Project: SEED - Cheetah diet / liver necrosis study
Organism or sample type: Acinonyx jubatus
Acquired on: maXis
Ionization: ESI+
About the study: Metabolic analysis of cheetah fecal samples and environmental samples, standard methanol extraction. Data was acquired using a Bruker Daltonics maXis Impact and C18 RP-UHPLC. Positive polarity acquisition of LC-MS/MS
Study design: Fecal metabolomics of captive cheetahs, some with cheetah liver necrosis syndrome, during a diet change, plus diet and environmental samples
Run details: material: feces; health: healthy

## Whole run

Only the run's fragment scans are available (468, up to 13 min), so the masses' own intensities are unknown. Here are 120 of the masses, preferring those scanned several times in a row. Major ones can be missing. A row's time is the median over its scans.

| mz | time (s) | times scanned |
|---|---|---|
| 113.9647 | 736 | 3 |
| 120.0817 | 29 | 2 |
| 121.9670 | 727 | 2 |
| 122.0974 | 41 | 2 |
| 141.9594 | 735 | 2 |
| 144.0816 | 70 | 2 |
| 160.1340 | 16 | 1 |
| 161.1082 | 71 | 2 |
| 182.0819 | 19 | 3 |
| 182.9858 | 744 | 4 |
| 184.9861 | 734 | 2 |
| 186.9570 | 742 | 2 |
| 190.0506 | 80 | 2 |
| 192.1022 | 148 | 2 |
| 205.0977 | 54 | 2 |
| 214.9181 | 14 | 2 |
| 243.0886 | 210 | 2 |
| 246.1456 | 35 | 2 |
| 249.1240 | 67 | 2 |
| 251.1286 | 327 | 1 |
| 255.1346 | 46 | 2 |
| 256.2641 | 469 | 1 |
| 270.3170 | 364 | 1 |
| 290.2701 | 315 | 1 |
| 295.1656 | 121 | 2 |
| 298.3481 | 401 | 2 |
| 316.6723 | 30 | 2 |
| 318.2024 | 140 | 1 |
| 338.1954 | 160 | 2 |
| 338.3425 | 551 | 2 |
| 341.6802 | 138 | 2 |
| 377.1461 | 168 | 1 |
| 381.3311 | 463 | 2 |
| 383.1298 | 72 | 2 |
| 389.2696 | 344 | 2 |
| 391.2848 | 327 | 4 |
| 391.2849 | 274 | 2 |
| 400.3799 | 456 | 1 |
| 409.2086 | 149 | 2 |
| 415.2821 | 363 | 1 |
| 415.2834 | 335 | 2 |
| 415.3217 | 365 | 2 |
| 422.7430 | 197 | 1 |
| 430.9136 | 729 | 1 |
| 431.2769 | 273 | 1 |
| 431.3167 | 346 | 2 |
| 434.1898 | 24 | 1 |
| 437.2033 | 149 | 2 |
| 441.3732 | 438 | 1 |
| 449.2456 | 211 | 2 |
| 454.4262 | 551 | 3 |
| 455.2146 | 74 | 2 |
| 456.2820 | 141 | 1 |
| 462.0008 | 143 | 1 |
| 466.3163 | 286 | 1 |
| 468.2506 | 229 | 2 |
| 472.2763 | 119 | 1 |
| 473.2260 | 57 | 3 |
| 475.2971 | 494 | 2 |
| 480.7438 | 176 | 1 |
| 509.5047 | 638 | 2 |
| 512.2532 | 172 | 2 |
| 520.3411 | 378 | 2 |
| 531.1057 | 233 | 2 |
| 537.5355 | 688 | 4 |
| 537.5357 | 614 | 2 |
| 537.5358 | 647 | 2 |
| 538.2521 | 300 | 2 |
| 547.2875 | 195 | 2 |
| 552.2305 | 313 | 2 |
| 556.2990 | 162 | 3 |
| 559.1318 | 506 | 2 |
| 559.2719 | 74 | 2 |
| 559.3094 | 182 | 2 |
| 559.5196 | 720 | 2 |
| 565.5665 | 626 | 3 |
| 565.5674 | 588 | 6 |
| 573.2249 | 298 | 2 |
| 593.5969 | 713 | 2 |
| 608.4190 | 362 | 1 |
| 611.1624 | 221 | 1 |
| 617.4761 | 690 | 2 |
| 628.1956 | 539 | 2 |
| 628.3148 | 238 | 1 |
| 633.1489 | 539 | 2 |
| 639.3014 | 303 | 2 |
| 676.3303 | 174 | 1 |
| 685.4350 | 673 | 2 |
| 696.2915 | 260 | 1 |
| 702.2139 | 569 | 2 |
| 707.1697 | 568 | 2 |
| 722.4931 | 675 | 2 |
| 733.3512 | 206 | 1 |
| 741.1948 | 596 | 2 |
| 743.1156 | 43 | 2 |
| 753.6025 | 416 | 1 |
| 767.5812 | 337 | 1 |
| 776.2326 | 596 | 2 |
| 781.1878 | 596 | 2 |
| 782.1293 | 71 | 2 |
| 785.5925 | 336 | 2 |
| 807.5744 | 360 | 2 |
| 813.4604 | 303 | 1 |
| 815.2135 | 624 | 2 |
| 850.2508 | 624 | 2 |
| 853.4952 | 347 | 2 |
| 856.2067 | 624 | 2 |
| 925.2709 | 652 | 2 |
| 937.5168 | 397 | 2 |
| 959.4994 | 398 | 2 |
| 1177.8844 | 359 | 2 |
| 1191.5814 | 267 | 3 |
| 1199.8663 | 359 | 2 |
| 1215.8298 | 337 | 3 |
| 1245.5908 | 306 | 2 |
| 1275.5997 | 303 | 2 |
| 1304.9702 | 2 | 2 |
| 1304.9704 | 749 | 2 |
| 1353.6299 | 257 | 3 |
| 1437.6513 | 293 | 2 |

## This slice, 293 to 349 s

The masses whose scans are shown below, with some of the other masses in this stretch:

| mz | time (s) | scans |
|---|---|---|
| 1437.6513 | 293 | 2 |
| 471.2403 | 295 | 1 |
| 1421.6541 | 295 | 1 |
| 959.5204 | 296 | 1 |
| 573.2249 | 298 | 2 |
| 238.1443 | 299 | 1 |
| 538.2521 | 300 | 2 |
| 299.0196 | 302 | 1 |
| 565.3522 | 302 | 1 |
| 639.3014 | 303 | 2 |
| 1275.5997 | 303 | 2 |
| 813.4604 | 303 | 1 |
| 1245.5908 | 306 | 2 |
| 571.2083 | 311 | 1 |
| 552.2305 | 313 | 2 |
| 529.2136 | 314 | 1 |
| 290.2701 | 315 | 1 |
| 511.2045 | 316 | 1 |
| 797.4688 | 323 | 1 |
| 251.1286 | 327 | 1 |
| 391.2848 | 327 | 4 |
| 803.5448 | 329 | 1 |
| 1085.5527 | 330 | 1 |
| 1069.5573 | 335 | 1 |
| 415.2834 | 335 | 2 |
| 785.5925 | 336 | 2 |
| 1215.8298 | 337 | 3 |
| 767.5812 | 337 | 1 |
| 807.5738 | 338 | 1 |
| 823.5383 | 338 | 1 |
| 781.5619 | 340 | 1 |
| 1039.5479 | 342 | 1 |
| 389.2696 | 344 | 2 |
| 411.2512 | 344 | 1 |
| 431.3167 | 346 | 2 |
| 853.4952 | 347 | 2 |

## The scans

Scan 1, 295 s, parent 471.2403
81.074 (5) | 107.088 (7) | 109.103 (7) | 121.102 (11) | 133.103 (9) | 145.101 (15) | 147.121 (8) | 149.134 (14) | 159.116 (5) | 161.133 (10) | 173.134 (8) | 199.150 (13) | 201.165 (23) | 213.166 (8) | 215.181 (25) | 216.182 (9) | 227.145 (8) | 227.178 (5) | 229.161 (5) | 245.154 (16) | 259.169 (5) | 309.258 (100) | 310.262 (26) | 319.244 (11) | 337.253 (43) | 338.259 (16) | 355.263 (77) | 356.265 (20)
Fragments: 309.258 C23H33+, 215.181 C16H23+. C24H39O7S+; most likely C24H38O7S as [M+H]+. No structure assigned.

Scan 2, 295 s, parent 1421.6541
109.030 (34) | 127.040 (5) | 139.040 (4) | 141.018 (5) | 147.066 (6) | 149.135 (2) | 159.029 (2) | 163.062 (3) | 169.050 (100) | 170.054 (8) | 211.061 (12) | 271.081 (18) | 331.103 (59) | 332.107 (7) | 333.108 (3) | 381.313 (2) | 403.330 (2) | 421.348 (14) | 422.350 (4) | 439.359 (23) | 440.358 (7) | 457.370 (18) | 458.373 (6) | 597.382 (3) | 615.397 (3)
Low-mass fragments fit 127.040 C6H7O3+, 109.030 C6H5O2+. No formula scored well. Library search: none.

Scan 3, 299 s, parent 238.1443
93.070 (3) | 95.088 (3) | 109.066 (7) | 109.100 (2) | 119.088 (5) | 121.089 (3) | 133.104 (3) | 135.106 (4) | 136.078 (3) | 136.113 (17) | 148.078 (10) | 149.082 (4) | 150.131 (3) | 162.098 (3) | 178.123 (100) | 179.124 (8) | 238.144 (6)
Losses from the precursor: C2H4O2 to 178.123. Fragments: 178.123 C11H16NO+, 136.113 C9H14N+. C13H20NO3+; most likely C13H19NO3 as [M+H]+. No structure assigned. (p = 0.85)

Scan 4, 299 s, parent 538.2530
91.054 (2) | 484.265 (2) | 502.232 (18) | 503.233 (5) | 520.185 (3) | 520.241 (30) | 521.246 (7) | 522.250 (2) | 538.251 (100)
Losses from the precursor: 2 H2O to 502.232. Tentative composition C30H34F2N3O4+. A better scan would help confirm this. (p = 0.76).
Structure candidates for C30H33F2N3O4 [M+H]+, most likely first:
  0.23 CC(C)(O)c1ccc(CN2CCC(c3ccc4ncc(C5CCC(=O)NC5=O)cc4c3F)C(C)(O)C2)cc1F
  0.05 Cc1cccc(C(F)F)c1Oc1ccc(C(C)(C)O)cc1-c1cn(C)c(=O)c2[nH]c(C(=O)NC(C)(C)C)cc12
  0.72 not listed

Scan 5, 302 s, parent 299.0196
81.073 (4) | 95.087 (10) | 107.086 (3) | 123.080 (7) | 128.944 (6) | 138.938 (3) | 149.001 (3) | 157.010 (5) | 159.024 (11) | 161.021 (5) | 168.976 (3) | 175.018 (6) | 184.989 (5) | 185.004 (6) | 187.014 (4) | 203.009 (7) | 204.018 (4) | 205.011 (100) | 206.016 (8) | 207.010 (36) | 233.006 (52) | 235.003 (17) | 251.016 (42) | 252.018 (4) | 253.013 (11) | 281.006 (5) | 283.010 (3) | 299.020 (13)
Likely metal adduct ion. (p = 0.55)

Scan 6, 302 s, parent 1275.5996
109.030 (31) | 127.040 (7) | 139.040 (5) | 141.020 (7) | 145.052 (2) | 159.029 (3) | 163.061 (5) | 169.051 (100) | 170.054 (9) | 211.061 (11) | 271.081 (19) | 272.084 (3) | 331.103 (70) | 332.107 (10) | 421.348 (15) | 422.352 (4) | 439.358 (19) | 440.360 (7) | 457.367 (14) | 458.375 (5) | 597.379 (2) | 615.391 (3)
Assigned product ions: 331.103 C14H19O9+, 169.051 C8H9O4+. Likely Soyasaponin Af, CC(=O)OCC1OC(OC2C(O)COC(OC3C(O)C(C)(C)CC4C5=CCC6C7(C)CCC(OC8OC(C(=O)O)C(O)C(O)C8OC8OC(CO)C(O)C(O)C8O)C(C)(CO)C7CCC6(C)C5(C)CCC43C)C2O)C(OC(C)=O)C(OC(C)=O)C1OC(C)=O or a close isomer (C61H94O28, [M+H]+). (p = 0.78) Class: Organooxygen compounds.

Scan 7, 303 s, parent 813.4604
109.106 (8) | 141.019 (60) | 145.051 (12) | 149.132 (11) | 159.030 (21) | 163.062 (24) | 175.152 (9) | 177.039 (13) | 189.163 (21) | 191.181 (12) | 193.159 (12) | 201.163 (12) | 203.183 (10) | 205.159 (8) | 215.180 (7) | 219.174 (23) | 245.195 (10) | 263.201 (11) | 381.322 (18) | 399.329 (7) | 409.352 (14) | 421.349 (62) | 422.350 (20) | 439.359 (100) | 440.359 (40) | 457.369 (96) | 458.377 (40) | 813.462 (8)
Fragment formulas: 457.369 C30H49O3+, 439.359 C30H47O2+, 421.349 C30H45O+. Tentatively Kudzusaponin SA1, CC1(C)CC2C3=CCC4C5(C)CCC(OC6OC(C(=O)O)C(O)C(O)C6OC6OC(CO)C(O)C(O)C6O)C(C)(CO)C5CCC4(C)C3(C)CCC2(C)C(O)C1O or a related isomer (C42H68O15, [M+H]+). (p = 0.52).
Structure candidates for C42H68O15 [M+H]+, most likely first:
  0.35 Kudzusaponin SA1, CC1(C)CC2C3=CCC4C5(C)CCC(OC6OC(C(=O)O)C(O)C(O)C6OC6OC(CO)C(O)C(O)C6O)C(C)(CO)C5CCC4(C)C3(C)CCC2(C)C(O)C1O
  0.04 CC1(CO)CCC2(CO)C(O)CC3(C)C(=CCC4C5(C)CCC(OC6OC(C(=O)O)C(O)C(OC7OC(CO)C(O)C(O)C7O)C6O)C(C)(C)C5CCC43C)C2C1
  0.04 CC1(CO)CC(O)C2(C)CCC3(C)C(=CCC4C5(C)CCC(OC6OC(C(=O)O)C(O)C(O)C6OC6OC(CO)C(O)C(O)C6O)C(C)(CO)C5CCC43C)C2C1
  0.57 not listed

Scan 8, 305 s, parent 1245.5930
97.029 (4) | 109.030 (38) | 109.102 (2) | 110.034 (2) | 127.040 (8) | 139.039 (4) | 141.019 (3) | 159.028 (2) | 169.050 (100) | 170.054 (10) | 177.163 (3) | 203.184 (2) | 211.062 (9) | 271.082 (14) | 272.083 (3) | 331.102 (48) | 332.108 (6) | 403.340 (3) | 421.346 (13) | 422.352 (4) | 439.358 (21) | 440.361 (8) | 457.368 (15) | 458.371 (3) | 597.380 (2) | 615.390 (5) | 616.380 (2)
Fragment formulas: 457.368 C30H49O3+, 439.358 C30H47O2+, 331.102 C14H19O9+, 271.082 C12H15O7+, 169.050 C8H9O4+, 109.030 C6H5O2+. Tentatively Soyasaponin Ah, CC(=O)OCC1OC(OC2C(O)COC(OC3C(O)C(C)(C)CC4C5=CCC6C7(C)CCC(OC8OC(C(=O)O)C(O)C(O)C8OC8OCC(O)C(O)C8O)C(C)(CO)C7CCC6(C)C5(C)CCC43C)C2O)C(OC(C)=O)C(OC(C)=O)C1OC(C)=O or a related isomer (C60H92O27, [M+H]+). (p = 0.69) Class: Prenol lipids.

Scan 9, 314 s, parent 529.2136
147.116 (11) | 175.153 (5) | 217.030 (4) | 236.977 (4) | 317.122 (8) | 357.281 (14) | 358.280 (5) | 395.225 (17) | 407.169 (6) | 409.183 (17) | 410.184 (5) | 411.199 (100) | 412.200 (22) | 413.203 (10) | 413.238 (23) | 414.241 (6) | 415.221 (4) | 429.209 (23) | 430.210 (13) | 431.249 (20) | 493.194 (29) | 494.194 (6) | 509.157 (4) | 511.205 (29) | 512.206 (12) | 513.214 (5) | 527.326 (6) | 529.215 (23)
Losses from the precursor: H2O to 511.205, 2 H2O to 493.194. No formula scored well. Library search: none.

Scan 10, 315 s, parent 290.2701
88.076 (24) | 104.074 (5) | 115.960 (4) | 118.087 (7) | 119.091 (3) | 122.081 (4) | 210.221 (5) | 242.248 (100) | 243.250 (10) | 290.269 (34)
Peaks explained: 242.248 C15H32NO+, 88.076 C4H10NO+. C16H36NO3+; most likely C16H35NO3 as [M+H]+. No structure assigned. (p = 0.81). Class: Organonitrogen compounds.
Structure candidates for C16H35NO3 [M+H]+, most likely first:
  0.46 N,N-bis(2-hydroxyethyl)dodecan-1-amine oxide, CCCCCCCCCCCC[N+]([O-])(CCO)CCO
  0.54 not listed

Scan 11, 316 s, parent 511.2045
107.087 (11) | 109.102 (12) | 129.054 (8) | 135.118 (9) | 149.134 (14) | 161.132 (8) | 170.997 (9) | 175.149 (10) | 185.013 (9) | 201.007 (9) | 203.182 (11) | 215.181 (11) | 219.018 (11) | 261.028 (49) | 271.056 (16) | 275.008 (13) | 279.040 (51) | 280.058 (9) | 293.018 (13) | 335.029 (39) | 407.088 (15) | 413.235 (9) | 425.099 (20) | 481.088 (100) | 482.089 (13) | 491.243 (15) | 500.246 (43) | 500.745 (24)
Low-mass fragments fit 149.134 C11H17+, 135.118 C10H15+, 109.102 C8H13+, 107.087 C8H11+. No formula scored well. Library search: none.

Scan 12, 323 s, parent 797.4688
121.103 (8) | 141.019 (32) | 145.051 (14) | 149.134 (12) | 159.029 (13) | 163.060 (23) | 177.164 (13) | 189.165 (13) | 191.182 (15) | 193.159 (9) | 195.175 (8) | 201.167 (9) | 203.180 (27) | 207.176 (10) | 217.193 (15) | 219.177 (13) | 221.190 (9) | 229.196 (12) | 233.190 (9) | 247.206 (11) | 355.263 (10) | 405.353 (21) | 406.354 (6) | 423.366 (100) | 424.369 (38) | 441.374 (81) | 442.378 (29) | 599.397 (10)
Peaks explained: 441.374 C30H49O2+, 423.366 C30H47O+, 141.019 C6H5O4+. Tentatively Soyasaponin III, CC1(C)CC(O)C2(C)CCC3(C)C(=CCC4C5(C)CCC(OC6OC(C(=O)O)C(O)C(O)C6OC6OC(CO)C(O)C(O)C6O)C(C)(CO)C5CCC43C)C2C1 or a related isomer (C42H68O14, [M+H]+). (p = 0.68) Class: Prenol lipids.

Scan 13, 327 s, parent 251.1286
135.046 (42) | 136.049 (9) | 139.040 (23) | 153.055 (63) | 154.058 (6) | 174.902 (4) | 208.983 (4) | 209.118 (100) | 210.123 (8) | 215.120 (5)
Losses from the precursor: C2H2O to 209.118. Peaks explained: 209.118 C12H17O3+, 153.055 C8H9O3+, 139.040 C7H7O3+, 135.046 C8H7O2+. C14H19O4+; most likely C14H18O4 as [M+H]+. No structure assigned. (p = 0.79)

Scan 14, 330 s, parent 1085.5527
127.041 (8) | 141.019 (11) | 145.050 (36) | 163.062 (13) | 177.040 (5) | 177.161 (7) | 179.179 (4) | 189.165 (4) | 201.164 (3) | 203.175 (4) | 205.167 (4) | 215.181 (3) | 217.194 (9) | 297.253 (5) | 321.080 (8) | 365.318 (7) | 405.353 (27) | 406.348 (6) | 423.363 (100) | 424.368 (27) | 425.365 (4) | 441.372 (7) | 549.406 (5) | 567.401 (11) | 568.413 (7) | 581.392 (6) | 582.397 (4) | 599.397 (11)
Assigned product ions: 599.397 C36H55O7+, 423.363 C30H47O+, 405.353 C30H45+, 163.062 C6H11O5+, 145.050 C6H9O4+, 141.019 C6H5O4+. Tentatively CC1=C(O)C(=O)CC(OC2CC(C)(C)CC3C4=CCC5C6(C)CCC(OC7OC(C(=O)O)C(O)C(O)C7OC7OC(CO)C(O)C(O)C7OC7OC(CO)C(O)C(O)C7O)C(C)(CO)C6CCC5(C)C4(C)CCC23C)O1 or a related isomer (C54H84O22, [M+H]+). (p = 0.69) Class: Prenol lipids.

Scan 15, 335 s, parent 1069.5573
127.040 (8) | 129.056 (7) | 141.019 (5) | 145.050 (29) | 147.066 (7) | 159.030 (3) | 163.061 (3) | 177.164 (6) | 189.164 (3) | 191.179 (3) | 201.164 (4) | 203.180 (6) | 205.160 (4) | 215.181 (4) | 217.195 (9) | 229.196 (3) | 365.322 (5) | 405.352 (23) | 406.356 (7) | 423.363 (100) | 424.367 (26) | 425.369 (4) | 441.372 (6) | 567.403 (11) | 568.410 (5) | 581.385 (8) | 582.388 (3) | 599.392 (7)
Assigned product ions: 423.363 C30H47O+, 145.050 C6H9O4+. Likely Soyasaponin bg, CC1=C(O)C(=O)CC(OC2CC(C)(C)CC3C4=CCC5C6(C)CCC(OC7OC(C(=O)O)C(O)C(O)C7OC7OC(CO)C(O)C(O)C7OC7OC(C)C(O)C(O)C7O)C(C)(CO)C6CCC5(C)C4(C)CCC23C)O1 or a close isomer (C54H84O21, [M+H]+). (p = 0.72)

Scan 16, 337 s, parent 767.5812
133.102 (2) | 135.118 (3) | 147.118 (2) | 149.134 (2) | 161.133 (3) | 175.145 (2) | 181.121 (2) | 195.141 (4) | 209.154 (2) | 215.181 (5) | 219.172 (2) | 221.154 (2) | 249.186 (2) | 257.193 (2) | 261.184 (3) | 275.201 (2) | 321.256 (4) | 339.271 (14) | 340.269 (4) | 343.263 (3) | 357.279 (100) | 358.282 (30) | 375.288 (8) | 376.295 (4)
C48H79O7+; most likely C48H78O7 as [M+H]+. No structure assigned. (p = 0.89). Class: Steroids and steroid derivatives.
Structure candidates for C48H78O7 [M+H]+, most likely first:
  0.12 CC(CCC(=O)OC1CCC2(C)C(C1)CC(O)C1C2CCC2(C)C(C(C)CCC(=O)O)CCC12)C1CCC2C3C(O)CC4CC(O)CCC4(C)C3CCC12C
  0.08 CC(CCC(=O)OC1CCC2(C)C(CCC3C2CC(O)C2(C)C(C(C)CCC(=O)O)CCC32)C1)C1CCC2C3CCC4CC(O)CCC4(C)C3CC(O)C12C
  0.03 CC(CCC(=O)O)C1CCC2C3C(O)CC4CC(OC(=O)CCC(C)C5CCC6C7CCC8CC(O)CCC8(C)C7CC(O)C56C)CCC4(C)C3CCC12C
  0.03 CC(CCC(=O)OC1CCC2(C)C(C1)CC(O)C1C2CCC2(C)C(C(C)CCC(=O)O)CCC12)C1CCC2C3CC(O)C4CC(O)CCC4(C)C3CCC12C
  0.03 CC(CCC(=O)OC1CC2CC(O)CCC2(C)C2CCC3(C)C(C(C)CCC(=O)O)CCC3C12)C1CCC2C3C(O)CC4CC(O)CCC4(C)C3CCC12C
  0.71 not listed

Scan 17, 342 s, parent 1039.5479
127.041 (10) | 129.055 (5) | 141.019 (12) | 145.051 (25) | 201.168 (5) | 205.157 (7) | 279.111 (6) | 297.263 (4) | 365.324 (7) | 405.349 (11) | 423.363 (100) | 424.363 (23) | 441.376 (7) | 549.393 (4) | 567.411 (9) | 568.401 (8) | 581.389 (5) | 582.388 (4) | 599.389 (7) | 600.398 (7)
C53H83O20+; most likely C53H82O20 as [M+H]+. No structure assigned. Another ion of the same compound would help confirm this. (p = 0.75)

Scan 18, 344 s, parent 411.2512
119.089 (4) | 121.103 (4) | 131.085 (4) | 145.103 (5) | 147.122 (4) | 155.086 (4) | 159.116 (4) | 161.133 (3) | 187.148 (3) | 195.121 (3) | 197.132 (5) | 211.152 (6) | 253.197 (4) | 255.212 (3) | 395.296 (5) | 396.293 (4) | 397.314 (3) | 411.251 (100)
C24H36NaO4+; most likely C24H36O4 as [M+Na]+. No structure assigned. (p = 0.80). Class: Steroids and steroid derivatives. A better scan would help confirm this.
Structure candidates for C24H36O4 [M+Na]+, most likely first:
  0.32 3,12-Diketocholanic acid, CC(CCC(=O)O)C1CCC2C3CCC4CC(=O)CCC4(C)C3CC(=O)C12C
  0.13 7alpha-hydroxy-3-oxochol-4-en-24-oate, CC(CCC(=O)O)C1CCC2C3C(O)CC4=CC(=O)CCC4(C)C3CCC12C
  0.07 3,6-Diketocholanic acid, CC(CCC(=O)O)C1CCC2C3CC(=O)C4CC(=O)CCC4(C)C3CCC12C
  0.04 CC(CCC(=O)O)C1CC(=O)C2=C3CCC4CC(O)CCC4(C)C3CCC21C
  0.44 not listed

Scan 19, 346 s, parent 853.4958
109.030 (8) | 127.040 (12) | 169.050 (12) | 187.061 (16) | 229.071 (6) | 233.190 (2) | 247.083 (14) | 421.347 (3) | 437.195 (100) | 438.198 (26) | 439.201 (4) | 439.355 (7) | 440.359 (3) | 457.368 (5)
Fragments: 437.195 C33H25O+, 247.083 C10H15O7+, 187.061 C8H11O5+. C45H73O15+; most likely C45H72O15 as [M+H]+. No structure assigned. (p = 0.83) Class: Prenol lipids.

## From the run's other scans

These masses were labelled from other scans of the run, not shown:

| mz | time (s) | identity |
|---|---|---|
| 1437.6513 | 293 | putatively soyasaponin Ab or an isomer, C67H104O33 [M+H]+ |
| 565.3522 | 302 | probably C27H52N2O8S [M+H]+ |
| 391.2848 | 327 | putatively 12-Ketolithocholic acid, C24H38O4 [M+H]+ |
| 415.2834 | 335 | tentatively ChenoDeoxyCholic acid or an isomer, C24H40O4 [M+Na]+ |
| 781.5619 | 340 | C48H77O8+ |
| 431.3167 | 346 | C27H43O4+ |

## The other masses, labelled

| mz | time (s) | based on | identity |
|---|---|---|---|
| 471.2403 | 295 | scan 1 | probably C24H38O7S [M+H]+ |
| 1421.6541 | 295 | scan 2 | unknown |
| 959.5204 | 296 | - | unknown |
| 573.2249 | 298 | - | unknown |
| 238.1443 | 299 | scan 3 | probably C13H19NO3 [M+H]+ |
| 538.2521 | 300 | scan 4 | tentatively C30H34F2N3O4+ |
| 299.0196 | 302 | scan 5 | probably a metal adduct ion |
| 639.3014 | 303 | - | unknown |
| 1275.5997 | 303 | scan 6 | likely Soyasaponin Af or an isomer, C61H94O28 [M+H]+ |
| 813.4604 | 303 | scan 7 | tentatively Kudzusaponin SA1 or an isomer, C42H68O15 [M+H]+ |
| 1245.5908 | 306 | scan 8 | tentatively Soyasaponin Ah or an isomer, C60H92O27 [M+H]+ |
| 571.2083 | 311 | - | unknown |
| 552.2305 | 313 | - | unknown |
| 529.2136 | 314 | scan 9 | unknown |
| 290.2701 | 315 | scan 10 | probably C16H35NO3 [M+H]+ |
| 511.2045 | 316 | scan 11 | unknown |
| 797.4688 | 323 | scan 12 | tentatively Soyasaponin III or an isomer, C42H68O14 [M+H]+ |
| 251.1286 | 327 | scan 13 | probably C14H18O4 [M+H]+ |
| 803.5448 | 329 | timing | probably [2M+Na]+ of the molecule that gives 391.2848 (putatively 12-Ketolithocholic acid) |
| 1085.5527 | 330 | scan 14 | tentatively CC1=C(O)C(=O)CC(OC2CC(C)(C)CC3C4=CCC5C6(C)CCC(OC7OC(C(=O)O)C(O)C(O)C7OC7OC(CO)C(O)C(O)C7OC7OC(CO)C(O)C(O)C7O)C(C)(CO)C6CCC5(C)C4(C)CCC23C)O1 or an isomer, C54H84O22 [M+H]+ |
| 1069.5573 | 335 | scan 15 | likely Soyasaponin bg or an isomer, C54H84O21 [M+H]+ |
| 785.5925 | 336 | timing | probably [2M+H]+ of the molecule that gives 415.2834 (tentatively ChenoDeoxyCholic acid or an isomer) |
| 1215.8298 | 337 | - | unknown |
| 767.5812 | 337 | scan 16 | probably C48H78O7 [M+H]+ |
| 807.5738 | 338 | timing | probably [2M+Na]+ of the molecule that gives 415.2834 (tentatively ChenoDeoxyCholic acid or an isomer) |
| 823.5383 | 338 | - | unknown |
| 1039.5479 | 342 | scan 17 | probably C53H82O20 [M+H]+ |
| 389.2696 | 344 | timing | probably [M+H]+ of the molecule that gives 411.2512 (C24H36O4) |
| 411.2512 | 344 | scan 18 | probably C24H36O4 [M+Na]+ |
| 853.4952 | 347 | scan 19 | probably C45H72O15 [M+H]+ |

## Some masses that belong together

- At 327 s, 2 masses probably come from one molecule, putatively 12-Ketolithocholic acid (C24H38O4): 391.2848 [M+H]+ and 803.5448 [2M+Na]+.
- At 335 s, 3 masses probably come from one molecule, tentatively ChenoDeoxyCholic acid or an isomer (C24H40O4): 415.2834 [M+Na]+, 785.5925 [2M+H]+ and 807.5738 [2M+Na]+.
- At 344 s, 2 masses probably come from one molecule, C24H36O4: 411.2512 [M+Na]+ and 389.2696 [M+H]+.